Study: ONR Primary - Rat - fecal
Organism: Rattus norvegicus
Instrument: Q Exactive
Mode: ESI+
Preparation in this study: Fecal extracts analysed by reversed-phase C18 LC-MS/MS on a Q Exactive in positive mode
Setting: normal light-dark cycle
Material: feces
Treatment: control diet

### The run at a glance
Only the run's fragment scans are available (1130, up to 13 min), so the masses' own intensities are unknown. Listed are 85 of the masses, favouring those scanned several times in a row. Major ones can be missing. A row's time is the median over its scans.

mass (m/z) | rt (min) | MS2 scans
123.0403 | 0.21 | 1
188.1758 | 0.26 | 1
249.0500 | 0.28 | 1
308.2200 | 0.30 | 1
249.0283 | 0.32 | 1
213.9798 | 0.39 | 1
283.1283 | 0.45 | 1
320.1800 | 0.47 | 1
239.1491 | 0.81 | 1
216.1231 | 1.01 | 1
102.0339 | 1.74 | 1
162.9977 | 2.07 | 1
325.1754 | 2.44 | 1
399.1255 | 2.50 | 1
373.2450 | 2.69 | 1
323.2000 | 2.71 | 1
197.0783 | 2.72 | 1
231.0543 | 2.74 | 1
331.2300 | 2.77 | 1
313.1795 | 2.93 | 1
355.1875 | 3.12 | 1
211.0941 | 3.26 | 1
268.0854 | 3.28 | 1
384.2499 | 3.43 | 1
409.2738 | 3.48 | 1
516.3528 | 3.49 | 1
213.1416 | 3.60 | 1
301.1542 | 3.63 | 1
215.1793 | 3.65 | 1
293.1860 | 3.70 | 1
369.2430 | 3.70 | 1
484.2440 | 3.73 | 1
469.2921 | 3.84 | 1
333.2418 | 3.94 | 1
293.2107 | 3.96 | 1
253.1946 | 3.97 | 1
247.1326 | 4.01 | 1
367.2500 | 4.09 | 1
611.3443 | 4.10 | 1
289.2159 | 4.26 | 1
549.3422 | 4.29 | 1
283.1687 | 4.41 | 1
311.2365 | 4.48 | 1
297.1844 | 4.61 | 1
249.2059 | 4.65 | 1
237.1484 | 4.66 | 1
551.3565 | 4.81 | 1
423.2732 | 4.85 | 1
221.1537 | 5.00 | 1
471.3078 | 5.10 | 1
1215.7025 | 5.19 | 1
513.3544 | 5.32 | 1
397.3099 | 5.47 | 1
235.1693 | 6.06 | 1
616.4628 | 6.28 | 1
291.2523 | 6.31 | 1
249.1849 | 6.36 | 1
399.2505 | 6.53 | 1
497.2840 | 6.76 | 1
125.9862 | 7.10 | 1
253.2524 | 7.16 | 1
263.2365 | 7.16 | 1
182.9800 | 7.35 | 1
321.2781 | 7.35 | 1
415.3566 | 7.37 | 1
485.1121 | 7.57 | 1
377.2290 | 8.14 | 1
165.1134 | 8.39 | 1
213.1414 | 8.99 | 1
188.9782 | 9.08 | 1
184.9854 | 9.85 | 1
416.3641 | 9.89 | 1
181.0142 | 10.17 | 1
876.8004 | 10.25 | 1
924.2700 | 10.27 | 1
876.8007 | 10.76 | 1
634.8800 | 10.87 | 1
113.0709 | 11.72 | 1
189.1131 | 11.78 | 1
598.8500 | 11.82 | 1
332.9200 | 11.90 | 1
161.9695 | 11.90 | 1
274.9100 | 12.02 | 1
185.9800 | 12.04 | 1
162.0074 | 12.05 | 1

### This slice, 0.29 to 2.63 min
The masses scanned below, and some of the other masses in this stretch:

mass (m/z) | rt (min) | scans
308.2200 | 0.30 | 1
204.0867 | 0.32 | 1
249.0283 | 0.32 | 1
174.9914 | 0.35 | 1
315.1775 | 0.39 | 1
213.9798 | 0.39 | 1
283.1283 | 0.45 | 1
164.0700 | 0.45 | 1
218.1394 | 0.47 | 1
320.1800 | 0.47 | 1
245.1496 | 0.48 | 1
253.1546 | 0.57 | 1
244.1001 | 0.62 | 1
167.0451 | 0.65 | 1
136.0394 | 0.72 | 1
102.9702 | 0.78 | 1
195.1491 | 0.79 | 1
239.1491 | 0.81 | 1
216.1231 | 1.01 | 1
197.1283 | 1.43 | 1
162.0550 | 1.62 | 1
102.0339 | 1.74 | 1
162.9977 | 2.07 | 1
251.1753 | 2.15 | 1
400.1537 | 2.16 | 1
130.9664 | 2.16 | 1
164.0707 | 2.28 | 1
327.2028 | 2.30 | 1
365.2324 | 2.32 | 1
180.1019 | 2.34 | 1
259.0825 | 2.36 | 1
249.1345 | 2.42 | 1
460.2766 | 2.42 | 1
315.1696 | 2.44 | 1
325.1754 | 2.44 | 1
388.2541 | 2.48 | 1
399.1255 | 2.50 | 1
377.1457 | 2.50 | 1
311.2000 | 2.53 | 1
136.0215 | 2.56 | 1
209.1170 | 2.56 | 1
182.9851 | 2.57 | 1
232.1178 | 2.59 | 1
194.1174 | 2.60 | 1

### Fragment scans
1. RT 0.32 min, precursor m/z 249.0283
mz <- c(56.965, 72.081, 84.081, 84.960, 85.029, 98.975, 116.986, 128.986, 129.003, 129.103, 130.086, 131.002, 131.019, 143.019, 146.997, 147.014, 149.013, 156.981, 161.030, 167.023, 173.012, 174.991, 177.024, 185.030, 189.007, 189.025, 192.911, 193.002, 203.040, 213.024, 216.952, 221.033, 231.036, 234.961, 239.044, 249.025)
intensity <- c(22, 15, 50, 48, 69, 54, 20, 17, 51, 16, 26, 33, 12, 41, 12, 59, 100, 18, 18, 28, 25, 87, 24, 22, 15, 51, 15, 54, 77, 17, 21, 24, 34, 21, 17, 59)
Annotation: Precursor loses CO to 221.033, C2H4O2 to 189.007, C5H8O4 to 116.986. Small ions: 85.029 C4H5O2+, 84.081 C5H10N+. Formula: undetermined. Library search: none.

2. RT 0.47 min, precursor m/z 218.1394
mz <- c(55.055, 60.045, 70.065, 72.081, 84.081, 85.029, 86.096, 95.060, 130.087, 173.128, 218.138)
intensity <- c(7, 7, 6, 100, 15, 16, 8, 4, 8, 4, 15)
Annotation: Composition C10H20NO4+; not identified further. Confidence 1.00.
Peaks: m/z 55.055 C4H7+; m/z 60.045 C2H6NO+; m/z 70.065 C4H8N+; m/z 72.081 C4H10N+; m/z 84.081 C5H10N+; m/z 85.029 C4H5O2+; m/z 86.096 C5H12N+; m/z 130.087 C6H12NO2+ (C4H8O2 lost); m/z 218.138 C10H20NO4+ precursor

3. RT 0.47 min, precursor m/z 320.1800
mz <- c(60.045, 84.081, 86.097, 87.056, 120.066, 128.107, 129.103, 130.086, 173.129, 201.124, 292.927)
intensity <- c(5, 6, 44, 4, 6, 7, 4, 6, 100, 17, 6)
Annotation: C13H26N3O6+; most likely C13H25N3O6 as [M+H]+. No structure assigned. Confidence 0.98.
Peaks: m/z 60.045 C2H6NO+; m/z 84.081 C5H10N+; m/z 86.097 C5H12N+; m/z 87.056 C3H7N2O+; m/z 120.066 C4H10NO3+; m/z 128.107 C7H14NO+; m/z 129.103 C6H13N2O+; m/z 130.086 C6H12NO2+; m/z 173.129 C8H17N2O2+; m/z 201.124 C9H17N2O3+

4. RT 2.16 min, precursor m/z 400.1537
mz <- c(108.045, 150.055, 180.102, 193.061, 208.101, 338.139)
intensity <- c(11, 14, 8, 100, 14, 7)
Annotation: Formula candidates: C17H26N3O6S+, score 0.63. If right, neutral C17H25N3O6S, [M+H]+. Under C17H26N3O6S+: assigned ions: 208.101 C8H18NO3S+, 193.061 C9H9N2O3+, 180.102 C10H14NO2+, 150.055 C8H8NO2+, 108.045 C6H6NO+. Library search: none.

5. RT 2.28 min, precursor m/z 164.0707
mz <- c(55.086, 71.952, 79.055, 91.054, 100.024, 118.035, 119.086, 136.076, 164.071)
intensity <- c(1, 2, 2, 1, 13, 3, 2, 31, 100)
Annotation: Composition C9H10NO2+; not identified further. Confidence 1.00.
Peaks: m/z 79.055 C6H7+ (C3H3NO2 lost); m/z 91.054 C7H7+ (C2H3NO2 lost); m/z 136.076 C8H10NO+ (CO lost); m/z 164.071 C9H10NO2+ precursor

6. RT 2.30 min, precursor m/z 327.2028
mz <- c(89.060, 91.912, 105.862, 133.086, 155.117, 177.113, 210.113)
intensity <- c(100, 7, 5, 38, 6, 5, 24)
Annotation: Best structure, with high confidence: heptaethylene glycol, OCCOCCOCCOCCOCCOCCOCCO (C14H30O8, [M+H]+). Confidence 0.96. Class: Organooxygen compounds.
Peaks: m/z 89.060 C4H9O2+ from *CCOCCO; m/z 133.086 C6H13O3+ from *CCOCCOCCO; m/z 177.113 C8H17O4+ from *CCOCCOCCOCCO
Ranked candidates for C14H30O8 [M+H]+: heptaethylene glycol, OCCOCCOCCOCCOCCOCCOCCO: 0.96; not listed: 0.04

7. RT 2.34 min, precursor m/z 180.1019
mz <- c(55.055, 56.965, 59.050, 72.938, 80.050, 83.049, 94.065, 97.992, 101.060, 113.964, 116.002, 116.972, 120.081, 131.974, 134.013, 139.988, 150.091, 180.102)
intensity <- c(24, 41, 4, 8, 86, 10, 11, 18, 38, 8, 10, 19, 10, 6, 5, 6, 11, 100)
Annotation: Composition C10H14NO2+; not identified further. Confidence 1.00.
Peaks: m/z 55.055 C4H7+; m/z 59.050 C3H7O+; m/z 80.050 C5H6N+; m/z 83.049 C5H7O+ (C5H7NO lost); m/z 94.065 C6H8N+ (C4H6O2 lost); m/z 101.060 C5H9O2+ (C5H5N lost); m/z 120.081 C8H10N+ (C2H4O2 lost); m/z 150.091 C9H12NO+ (CH2O lost); m/z 180.102 C10H14NO2+ precursor
Ranked candidates for C10H14NO2 [M]+: carboxybutylpyridinium, O=C(O)CCCC[n+]1ccccc1: 0.29; not listed: 0.71

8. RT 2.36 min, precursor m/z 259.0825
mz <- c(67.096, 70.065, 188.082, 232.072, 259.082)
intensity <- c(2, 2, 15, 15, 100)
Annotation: C12H11N4O3+; most likely C12H10N4O3 as [M+H]+. No structure assigned. Confidence 0.93.
Peaks: m/z 188.082 C10H10N3O+ (C2HNO2 lost); m/z 232.072 C11H10N3O3+ (HCN lost); m/z 259.082 C12H11N4O3+ precursor
Ranked candidates for C12H10N4O3 [M+H]+: 8-methoxy-7-methyl-1H-benzo[g]pteridine-2,4-dione, COc1cc2nc3[nH]c(=O)[nH]c(=O)c3nc2cc1C: 0.08; Cc1cc2[nH]c3nc(=O)[nH]c(=O)c-3nc2c(O)c1C (in silico): 0.03; not listed: 0.89

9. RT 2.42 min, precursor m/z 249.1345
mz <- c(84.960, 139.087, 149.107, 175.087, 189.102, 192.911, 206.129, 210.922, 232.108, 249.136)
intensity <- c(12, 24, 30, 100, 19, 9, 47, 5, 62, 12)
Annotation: Ion formula probably C12H17N4O2+. Confidence 0.67.
Peaks: m/z 139.087 C7H11N2O+; m/z 149.107 C9H13N2+; m/z 175.087 C10H11N2O+ (C2H6N2O lost); m/z 189.102 C11H13N2O+ (CH4N2O lost); m/z 206.129 C11H16N3O+ (HNCO lost); m/z 232.108 C12H14N3O2+ (NH3 lost); m/z 249.136 C12H17N4O2+ precursor

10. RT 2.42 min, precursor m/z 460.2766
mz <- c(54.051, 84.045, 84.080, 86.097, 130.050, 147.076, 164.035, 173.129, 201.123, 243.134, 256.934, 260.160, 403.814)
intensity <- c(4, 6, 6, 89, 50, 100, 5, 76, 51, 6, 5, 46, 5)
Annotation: C20H38N5O7+; most likely C20H37N5O7 as [M+H]+. No structure assigned. Confidence 1.00.
Peaks: m/z 84.045 C4H6NO+; m/z 84.080 C5H10N+; m/z 86.097 C5H12N+; m/z 130.050 C5H8NO3+; m/z 147.076 C5H11N2O3+; m/z 164.035 C8H6NO3+; m/z 173.129 C8H17N2O2+; m/z 201.123 C9H17N2O3+; m/z 243.134 C11H19N2O4+; m/z 260.160 C11H22N3O4+

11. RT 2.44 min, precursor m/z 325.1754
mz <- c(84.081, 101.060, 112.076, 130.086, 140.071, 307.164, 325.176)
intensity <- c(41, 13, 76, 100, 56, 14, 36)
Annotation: Ion formula probably C16H25N2O5+. Confidence 0.63.
Peaks: m/z 84.081 C5H10N+; m/z 101.060 C5H9O2+; m/z 112.076 C6H10NO+; m/z 130.086 C6H12NO2+; m/z 140.071 C7H10NO2+; m/z 325.176 C16H25N2O5+ precursor

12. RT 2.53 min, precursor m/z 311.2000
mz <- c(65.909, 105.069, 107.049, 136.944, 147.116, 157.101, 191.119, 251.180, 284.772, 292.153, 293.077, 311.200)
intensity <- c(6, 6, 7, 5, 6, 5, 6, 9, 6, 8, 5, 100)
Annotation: Ion formula probably C21H27O2+.

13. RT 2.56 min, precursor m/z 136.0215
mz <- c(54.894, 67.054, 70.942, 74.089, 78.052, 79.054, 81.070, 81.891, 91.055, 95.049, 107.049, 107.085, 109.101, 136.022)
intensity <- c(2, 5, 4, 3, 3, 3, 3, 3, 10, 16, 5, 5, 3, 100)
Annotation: Ion formula probably C7H6NS+. This scan alone may not settle the call.

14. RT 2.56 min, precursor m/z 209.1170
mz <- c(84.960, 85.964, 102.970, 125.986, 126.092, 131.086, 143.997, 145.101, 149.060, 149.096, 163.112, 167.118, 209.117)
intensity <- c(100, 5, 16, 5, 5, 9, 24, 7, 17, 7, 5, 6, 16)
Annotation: Composition C12H17O3+; not identified further. This scan alone may not settle the call. Some main peaks are unassigned, so the spectrum may be mixed.

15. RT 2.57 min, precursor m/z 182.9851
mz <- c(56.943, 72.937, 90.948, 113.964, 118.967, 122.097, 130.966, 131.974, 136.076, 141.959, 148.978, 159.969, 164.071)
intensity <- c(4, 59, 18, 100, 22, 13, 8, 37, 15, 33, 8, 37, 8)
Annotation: Likely inorganic or metal-containing ion. Confidence 0.80.

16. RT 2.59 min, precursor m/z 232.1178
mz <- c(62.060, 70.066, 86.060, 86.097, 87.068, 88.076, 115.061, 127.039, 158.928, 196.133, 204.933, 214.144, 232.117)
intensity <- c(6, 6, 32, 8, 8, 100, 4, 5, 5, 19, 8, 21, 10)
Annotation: Composition C10H18NO5+; not identified further. This scan alone may not settle the call. Confidence 0.97.
Peaks: m/z 62.060 C2H8NO+; m/z 70.066 C4H8N+; m/z 86.060 C4H8NO+; m/z 86.097 C5H12N+; m/z 88.076 C4H10NO+; m/z 127.039 C6H7O3+; m/z 232.117 C10H18NO5+ precursor

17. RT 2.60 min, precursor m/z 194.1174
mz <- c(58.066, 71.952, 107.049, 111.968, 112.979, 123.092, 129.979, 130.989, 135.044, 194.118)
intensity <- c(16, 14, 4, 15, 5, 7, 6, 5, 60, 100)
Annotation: C11H16NO2+; most likely C11H16NO2 as [M]+. No structure assigned. Confidence 0.80.
Peaks: m/z 58.066 C3H8N+; m/z 107.049 C7H7O+ (C4H9NO lost); m/z 135.044 C8H7O2+ (C3H9N lost); m/z 194.118 C11H16NO2+ precursor
Ranked candidates for C11H16NO2 [M]+: (4-carboxyphenyl)methyl-trimethylazanium, C[N+](C)(C)Cc1ccc(C(=O)O)cc1: 0.48; (3-carboxyphenyl)methyl-trimethylazanium, C[N+](C)(C)Cc1cccc(C(=O)O)c1: 0.03; not listed: 0.49

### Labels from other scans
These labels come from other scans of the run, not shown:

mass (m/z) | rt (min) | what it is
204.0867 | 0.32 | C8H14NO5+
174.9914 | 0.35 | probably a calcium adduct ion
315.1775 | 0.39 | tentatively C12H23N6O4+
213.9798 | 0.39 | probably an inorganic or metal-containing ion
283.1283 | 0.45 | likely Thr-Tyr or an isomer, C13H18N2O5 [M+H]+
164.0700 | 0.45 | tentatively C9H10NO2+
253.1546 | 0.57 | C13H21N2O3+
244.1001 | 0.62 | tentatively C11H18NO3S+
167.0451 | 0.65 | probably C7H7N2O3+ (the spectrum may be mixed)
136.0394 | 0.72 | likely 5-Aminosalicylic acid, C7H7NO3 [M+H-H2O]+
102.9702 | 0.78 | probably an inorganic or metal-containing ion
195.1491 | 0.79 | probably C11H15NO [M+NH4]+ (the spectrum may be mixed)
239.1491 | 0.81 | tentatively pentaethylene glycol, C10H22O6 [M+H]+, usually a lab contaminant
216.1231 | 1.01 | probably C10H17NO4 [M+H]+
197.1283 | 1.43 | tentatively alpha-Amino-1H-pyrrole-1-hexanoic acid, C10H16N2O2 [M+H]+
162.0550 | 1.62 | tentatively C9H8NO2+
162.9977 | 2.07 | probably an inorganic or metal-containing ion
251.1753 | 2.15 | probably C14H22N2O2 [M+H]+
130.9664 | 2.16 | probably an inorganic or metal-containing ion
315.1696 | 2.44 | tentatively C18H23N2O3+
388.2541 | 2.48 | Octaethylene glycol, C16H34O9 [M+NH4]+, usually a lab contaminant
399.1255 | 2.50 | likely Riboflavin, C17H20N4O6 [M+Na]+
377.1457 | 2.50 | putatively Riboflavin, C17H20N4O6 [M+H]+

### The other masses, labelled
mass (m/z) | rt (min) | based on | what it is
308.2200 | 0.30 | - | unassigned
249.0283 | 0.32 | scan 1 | unassigned
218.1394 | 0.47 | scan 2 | C10H20NO4+
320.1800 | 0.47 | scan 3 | probably C13H25N3O6 [M+H]+
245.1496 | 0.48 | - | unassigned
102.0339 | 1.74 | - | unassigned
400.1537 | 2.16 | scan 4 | unassigned
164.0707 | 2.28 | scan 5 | C9H10NO2+
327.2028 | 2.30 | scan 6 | heptaethylene glycol, C14H30O8 [M+H]+, usually a lab contaminant
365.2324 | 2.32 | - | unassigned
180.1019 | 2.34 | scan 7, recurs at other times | C10H14NO2+ (perhaps background, or a peak's tail)
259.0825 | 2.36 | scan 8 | probably C12H10N4O3 [M+H]+
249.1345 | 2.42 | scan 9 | tentatively C12H17N4O2+
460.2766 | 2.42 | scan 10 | probably C20H37N5O7 [M+H]+
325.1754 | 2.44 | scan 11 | tentatively C16H25N2O5+
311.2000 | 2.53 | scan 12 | tentatively C21H27O2+
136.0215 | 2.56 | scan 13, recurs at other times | tentatively C7H6NS+ (perhaps background, or a peak's tail)
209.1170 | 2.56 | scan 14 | probably C12H17O3+ (the spectrum may be mixed)
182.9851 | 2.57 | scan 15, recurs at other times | probably an inorganic or metal-containing ion (perhaps background, or a peak's tail)
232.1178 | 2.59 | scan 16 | probably C10H18NO5+
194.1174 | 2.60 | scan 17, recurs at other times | probably C11H16NO2 [M]+ (perhaps background, or a peak's tail)